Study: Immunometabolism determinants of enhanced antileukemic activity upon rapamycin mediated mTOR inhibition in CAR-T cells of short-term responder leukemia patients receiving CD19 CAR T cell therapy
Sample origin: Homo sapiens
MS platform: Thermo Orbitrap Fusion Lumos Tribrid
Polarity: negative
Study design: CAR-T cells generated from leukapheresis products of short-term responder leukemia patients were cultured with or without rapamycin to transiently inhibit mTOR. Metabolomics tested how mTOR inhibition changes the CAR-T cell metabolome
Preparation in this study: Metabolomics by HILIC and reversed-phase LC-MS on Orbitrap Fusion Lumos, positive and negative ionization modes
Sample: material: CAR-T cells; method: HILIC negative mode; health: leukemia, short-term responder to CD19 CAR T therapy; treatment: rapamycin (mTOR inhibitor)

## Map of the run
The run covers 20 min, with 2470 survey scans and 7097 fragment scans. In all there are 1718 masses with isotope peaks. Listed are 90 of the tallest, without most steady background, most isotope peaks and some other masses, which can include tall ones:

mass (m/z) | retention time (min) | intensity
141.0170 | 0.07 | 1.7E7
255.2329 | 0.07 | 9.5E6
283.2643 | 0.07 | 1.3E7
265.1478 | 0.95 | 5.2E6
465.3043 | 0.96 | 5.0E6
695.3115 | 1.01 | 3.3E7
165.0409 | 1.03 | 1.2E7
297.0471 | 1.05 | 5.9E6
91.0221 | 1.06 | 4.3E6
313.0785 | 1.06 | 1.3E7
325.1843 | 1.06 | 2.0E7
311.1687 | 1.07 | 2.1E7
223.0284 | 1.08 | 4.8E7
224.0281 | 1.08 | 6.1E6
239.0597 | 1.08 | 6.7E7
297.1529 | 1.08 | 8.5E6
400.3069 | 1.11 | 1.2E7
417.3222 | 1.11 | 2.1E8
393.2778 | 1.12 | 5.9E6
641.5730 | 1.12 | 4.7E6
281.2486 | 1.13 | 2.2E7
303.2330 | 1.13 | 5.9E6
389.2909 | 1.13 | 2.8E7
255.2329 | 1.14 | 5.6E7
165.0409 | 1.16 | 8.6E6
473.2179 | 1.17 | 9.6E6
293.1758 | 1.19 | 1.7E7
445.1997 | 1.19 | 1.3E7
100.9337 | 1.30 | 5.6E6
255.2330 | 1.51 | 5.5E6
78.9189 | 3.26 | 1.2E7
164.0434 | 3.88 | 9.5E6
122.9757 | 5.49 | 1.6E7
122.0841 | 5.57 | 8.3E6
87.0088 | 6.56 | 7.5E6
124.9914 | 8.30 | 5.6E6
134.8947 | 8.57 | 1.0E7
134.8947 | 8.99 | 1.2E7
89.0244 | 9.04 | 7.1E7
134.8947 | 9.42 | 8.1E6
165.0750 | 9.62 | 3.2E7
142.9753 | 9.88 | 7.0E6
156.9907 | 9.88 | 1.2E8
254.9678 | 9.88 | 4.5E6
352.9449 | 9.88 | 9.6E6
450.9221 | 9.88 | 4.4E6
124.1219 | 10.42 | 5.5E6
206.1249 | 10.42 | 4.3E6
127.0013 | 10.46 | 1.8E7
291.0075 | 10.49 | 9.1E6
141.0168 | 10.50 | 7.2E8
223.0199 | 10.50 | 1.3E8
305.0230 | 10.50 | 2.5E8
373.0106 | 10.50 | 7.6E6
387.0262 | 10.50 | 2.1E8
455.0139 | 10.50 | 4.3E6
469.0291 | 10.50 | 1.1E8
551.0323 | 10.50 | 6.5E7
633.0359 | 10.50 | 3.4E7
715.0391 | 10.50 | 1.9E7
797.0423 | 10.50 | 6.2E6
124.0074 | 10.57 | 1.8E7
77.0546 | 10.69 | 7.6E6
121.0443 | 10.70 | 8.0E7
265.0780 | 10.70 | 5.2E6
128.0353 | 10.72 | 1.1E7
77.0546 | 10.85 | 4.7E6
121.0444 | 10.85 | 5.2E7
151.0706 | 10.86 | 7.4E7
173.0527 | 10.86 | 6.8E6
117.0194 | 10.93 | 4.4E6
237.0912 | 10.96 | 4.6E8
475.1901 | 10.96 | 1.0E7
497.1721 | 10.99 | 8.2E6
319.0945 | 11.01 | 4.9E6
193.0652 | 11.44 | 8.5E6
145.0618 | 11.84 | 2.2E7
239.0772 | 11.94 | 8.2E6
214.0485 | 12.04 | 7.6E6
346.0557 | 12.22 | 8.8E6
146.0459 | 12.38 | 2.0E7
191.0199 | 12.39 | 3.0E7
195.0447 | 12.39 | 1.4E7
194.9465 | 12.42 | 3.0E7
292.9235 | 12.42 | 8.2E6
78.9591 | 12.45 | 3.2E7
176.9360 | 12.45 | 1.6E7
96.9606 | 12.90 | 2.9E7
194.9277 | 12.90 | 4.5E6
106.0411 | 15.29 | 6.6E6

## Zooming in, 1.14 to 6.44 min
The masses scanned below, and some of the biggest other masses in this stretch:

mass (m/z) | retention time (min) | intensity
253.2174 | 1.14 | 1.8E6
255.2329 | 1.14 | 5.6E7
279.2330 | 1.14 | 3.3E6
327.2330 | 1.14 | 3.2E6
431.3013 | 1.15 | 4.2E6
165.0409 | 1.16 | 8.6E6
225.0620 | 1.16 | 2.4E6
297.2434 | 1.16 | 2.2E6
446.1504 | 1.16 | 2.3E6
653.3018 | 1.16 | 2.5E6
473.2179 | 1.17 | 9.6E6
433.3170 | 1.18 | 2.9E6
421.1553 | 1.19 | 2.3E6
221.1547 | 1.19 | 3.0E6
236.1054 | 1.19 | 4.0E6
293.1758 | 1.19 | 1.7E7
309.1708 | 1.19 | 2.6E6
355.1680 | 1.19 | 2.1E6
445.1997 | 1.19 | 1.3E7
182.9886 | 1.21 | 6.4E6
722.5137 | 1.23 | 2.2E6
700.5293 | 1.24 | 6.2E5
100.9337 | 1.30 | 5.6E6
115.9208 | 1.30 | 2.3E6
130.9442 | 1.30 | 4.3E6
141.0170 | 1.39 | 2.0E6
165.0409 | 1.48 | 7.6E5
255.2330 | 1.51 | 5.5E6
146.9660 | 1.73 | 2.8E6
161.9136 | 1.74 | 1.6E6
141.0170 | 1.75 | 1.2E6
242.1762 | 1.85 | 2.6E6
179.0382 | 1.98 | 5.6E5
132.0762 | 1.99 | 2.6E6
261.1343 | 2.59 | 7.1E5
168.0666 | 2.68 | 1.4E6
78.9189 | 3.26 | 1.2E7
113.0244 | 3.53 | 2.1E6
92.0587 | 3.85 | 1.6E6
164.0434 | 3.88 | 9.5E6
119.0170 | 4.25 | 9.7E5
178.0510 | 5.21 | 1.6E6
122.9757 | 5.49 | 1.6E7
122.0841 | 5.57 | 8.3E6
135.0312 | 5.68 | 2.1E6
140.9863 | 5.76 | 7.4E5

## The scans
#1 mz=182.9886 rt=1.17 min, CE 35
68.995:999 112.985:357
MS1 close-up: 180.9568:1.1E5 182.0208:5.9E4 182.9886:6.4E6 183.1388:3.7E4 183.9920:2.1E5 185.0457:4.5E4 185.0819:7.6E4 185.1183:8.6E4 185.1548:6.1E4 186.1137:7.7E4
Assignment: Ion formula C3HF6O2-; adduct and structure open. A better scan would help confirm this. (p = 0.93)

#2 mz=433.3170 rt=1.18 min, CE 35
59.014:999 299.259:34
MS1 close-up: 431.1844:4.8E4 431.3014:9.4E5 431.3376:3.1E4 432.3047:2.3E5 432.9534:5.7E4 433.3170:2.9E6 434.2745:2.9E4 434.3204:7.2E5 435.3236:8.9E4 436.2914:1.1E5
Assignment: Tentatively the lipid MG 18:0;O (C21H42O5, [M+CH3COO]-). (p = 0.61)

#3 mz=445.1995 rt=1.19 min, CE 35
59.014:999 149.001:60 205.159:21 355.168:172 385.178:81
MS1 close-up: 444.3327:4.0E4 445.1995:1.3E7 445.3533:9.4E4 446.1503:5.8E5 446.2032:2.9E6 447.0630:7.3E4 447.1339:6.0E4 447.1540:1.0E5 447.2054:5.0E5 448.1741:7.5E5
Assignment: Peaks explained: 385.178 C19H30O6P-, 355.168 C18H28O5P-, 149.001 C4H6O4P-, 59.014 C2H3O2-. Level 4: C21H35O8P | [M-H]-.

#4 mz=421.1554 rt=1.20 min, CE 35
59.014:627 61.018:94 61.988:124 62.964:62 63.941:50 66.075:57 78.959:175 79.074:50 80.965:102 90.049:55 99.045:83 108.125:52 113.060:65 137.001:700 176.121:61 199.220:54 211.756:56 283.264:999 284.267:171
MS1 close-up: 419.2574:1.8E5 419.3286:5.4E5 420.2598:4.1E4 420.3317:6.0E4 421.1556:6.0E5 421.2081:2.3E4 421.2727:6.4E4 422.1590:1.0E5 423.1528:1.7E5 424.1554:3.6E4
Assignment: By mass alone: 113.060 C6H9O2-, 99.045 C5H7O2-, 59.014 C2H3O2-.

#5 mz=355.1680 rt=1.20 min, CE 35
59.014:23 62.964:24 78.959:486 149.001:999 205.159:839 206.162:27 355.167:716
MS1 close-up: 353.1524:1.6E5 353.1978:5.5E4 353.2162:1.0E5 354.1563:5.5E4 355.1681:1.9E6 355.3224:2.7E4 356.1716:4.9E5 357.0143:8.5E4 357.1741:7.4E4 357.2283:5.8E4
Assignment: Appears at about the same time as scan 3, which has this ion among its fragments, so it may be a piece formed before the scan. Without that clue: Tentative formulas, best first: C18H28O5P-, score 0.56. If right, neutral C18H29O5P, [M-H]-. If C18H28O5P-: assigned product ions: 205.159 C14H21O-, 149.001 C4H6O4P-, 78.959 O3P-.

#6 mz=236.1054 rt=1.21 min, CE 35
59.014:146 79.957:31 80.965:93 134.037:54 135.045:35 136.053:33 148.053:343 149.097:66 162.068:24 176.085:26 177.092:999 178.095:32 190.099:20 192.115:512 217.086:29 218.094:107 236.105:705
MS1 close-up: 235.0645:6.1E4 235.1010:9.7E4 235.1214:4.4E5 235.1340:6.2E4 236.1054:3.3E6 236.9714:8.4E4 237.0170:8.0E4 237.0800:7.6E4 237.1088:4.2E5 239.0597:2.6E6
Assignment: Precursor loses H2O to 218.094, CO2 to 192.115. By mass alone: 59.014 C2H3O2-. Tentative formulas, best first: C9H19NO4P-, score 0.13.

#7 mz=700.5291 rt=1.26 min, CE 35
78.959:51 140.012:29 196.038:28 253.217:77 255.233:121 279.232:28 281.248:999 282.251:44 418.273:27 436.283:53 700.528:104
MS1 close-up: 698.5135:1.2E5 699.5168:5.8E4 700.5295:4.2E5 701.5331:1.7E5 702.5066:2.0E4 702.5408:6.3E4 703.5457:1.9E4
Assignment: Fragment formulas: 281.248 C18H33O2-, 255.233 C16H31O2-, 253.217 C16H29O2-. Likely formula C39H76NO7P ([M-H]-, ion C39H75NO7P-). (p = 0.99) Likely class: Glycerophospholipids.

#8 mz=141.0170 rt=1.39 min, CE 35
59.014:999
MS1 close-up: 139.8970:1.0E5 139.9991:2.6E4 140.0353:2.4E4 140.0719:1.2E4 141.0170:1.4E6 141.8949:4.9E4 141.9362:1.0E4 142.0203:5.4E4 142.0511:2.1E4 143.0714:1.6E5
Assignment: Ion formula C4H6NaO4-; adduct and structure open. Another ion of the same compound would help confirm this. (p = 0.97)

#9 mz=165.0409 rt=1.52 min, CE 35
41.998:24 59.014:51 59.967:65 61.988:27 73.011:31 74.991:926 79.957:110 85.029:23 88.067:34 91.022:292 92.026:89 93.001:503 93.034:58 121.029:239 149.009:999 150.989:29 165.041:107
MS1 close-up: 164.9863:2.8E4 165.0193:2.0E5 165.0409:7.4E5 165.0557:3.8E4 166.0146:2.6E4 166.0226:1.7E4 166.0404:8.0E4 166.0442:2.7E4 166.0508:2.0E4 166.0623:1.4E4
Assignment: By mass alone: 59.014 C2H3O2-.

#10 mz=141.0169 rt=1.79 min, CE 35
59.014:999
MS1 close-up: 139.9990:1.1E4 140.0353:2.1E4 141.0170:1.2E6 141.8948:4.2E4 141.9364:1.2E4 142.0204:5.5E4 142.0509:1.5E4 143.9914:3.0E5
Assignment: Ion formula C4H6NaO4-; adduct and structure open. Another ion of the same compound would help confirm this. (p = 0.98)

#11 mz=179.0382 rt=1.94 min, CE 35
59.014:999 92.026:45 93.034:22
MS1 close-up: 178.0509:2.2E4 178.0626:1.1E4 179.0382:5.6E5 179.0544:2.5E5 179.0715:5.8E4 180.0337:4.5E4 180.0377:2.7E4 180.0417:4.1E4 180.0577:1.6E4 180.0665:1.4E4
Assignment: Formula only (level 4): C6H12O4S, [M-H]-.

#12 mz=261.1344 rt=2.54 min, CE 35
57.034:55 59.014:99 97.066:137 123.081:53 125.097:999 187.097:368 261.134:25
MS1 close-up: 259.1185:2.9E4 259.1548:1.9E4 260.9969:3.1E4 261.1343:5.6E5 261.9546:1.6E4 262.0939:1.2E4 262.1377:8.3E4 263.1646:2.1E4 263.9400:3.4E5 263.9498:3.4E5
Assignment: Assigned product ions: 187.097 C9H15O4-, 125.097 C8H13O-, 97.066 C6H9O-, 59.014 C2H3O2-. Ion formula C12H21O6-; adduct and structure open. (p = 1.00)

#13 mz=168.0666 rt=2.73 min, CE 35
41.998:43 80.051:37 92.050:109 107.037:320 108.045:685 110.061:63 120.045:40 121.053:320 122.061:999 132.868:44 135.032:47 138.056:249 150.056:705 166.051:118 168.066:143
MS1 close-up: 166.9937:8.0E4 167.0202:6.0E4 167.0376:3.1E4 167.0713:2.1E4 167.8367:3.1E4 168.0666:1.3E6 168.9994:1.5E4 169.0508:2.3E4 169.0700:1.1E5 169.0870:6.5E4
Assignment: Assigned product ions: 150.056 C8H8NO2-, 122.061 C7H8NO-. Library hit: pyridoxine; C8H11NO3; [M-H]-; Cc1ncc(CO)c(CO)c1O.

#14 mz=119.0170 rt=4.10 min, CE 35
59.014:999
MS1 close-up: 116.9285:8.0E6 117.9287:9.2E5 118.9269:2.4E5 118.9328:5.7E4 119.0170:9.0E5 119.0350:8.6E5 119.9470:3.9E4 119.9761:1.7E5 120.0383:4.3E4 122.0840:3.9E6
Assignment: Tentative composition C4H7O2S-. Another ion of the same compound would help confirm this. (p = 0.75) The spectrum may be mixed.

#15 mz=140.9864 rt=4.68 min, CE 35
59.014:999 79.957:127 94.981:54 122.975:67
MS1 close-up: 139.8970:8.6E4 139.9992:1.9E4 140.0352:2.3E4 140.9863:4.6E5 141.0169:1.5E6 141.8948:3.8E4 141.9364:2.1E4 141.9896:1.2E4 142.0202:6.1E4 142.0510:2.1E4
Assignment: Fragments: 122.975 C2H3O4S-, 94.981 CH3O3S-, 59.014 C2H3O2-. Ion formula C2H5O5S-; adduct and structure open. (p = 1.00) Likely class: Organic sulfonic acids and derivatives.

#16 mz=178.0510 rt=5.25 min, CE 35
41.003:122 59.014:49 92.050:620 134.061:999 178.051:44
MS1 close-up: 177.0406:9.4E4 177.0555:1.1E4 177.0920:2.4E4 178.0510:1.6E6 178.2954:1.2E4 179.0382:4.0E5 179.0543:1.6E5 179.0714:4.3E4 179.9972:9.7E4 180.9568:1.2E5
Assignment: Fragments: 134.061 C8H8NO-, 92.050 C6H6N-, 59.014 C2H3O2-, 41.003 C2HO-. 4-Acetamidobenzoic acid, C9H9NO3, [M-H]-, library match (level 2). SMILES CC(=O)Nc1ccc(C(=O)O)cc1. Compound class: Benzenoids / Benzene and substituted derivatives.

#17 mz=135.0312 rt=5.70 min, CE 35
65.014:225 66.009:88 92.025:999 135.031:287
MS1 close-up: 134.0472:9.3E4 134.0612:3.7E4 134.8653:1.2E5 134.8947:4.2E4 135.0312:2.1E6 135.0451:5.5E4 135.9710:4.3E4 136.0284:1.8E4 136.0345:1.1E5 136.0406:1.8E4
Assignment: Fragment formulas: 92.025 C4H2N3-, 65.014 C3HN2-. Ion formula C5H3N4O-; adduct and structure open. (p = 1.00) Likely class: Imidazopyrimidines.

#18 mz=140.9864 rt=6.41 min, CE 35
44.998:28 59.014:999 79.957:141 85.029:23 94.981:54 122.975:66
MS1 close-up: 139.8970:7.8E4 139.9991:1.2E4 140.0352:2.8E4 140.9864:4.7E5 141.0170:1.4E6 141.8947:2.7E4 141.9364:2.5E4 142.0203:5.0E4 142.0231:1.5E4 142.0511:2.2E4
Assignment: Peaks explained: 122.975 C2H3O4S-, 94.981 CH3O3S-, 59.014 C2H3O2-. Ion formula C2H5O5S-; adduct and structure open. (p = 1.00) Likely class: Organic sulfonic acids and derivatives.

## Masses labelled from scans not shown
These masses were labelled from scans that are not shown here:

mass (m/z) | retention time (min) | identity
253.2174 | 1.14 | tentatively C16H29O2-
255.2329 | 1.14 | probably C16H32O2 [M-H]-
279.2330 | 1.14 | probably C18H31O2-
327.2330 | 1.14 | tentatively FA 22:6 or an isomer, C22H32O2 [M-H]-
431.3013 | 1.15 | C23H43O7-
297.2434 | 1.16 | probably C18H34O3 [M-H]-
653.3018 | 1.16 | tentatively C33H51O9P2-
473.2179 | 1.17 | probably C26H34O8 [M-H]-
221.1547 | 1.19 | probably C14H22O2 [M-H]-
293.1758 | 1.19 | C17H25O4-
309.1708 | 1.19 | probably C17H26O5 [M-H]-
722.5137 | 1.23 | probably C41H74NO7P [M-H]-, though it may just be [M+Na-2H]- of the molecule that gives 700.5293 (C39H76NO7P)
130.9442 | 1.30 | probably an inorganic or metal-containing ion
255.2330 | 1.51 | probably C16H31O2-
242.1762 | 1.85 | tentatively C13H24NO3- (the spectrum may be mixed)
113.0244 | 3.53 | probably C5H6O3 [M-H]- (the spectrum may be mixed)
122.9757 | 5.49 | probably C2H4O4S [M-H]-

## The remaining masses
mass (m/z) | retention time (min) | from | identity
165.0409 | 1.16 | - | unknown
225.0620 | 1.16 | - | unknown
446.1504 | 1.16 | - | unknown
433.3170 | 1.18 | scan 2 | tentatively MG 18:0;O, C21H42O5 [M+CH3COO]-
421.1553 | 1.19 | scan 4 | unknown
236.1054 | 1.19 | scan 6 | unknown
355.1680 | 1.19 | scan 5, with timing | probably an in-source fragment of the molecule that gives 445.1997 (C21H35O8P)
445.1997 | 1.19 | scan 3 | probably C21H35O8P [M-H]-
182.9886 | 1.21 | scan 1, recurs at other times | probably C3HF6O2- (perhaps background, or a peak's tail)
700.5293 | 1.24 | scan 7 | probably C39H76NO7P [M-H]-
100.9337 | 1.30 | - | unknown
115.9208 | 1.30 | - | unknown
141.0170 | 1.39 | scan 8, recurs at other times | probably C4H6NaO4- (perhaps background, or a peak's tail)
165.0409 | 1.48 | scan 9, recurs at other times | unknown (perhaps background, or a peak's tail)
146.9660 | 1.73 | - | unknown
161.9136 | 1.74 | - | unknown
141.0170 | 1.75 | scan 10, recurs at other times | probably C4H6NaO4- (perhaps background, or a peak's tail)
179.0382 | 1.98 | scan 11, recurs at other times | probably C6H12O4S [M-H]- (perhaps background, or a peak's tail)
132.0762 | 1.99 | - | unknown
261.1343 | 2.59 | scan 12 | C12H21O6-
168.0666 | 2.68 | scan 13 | putatively pyridoxine, C8H11NO3 [M-H]-
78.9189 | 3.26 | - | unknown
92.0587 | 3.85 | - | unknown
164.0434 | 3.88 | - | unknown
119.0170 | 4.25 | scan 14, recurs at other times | tentatively C4H7O2S- (the spectrum may be mixed) (perhaps background, or a peak's tail)
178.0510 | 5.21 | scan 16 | putatively 4-Acetamidobenzoic acid, C9H9NO3 [M-H]-
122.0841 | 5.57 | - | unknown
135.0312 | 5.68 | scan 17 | C5H3N4O-
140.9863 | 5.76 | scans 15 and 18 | C2H5O5S-

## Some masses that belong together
- At 1.19 min, 2 masses probably come from one molecule, C21H35O8P: 445.1997 [M-H]- and 355.1680 fragment.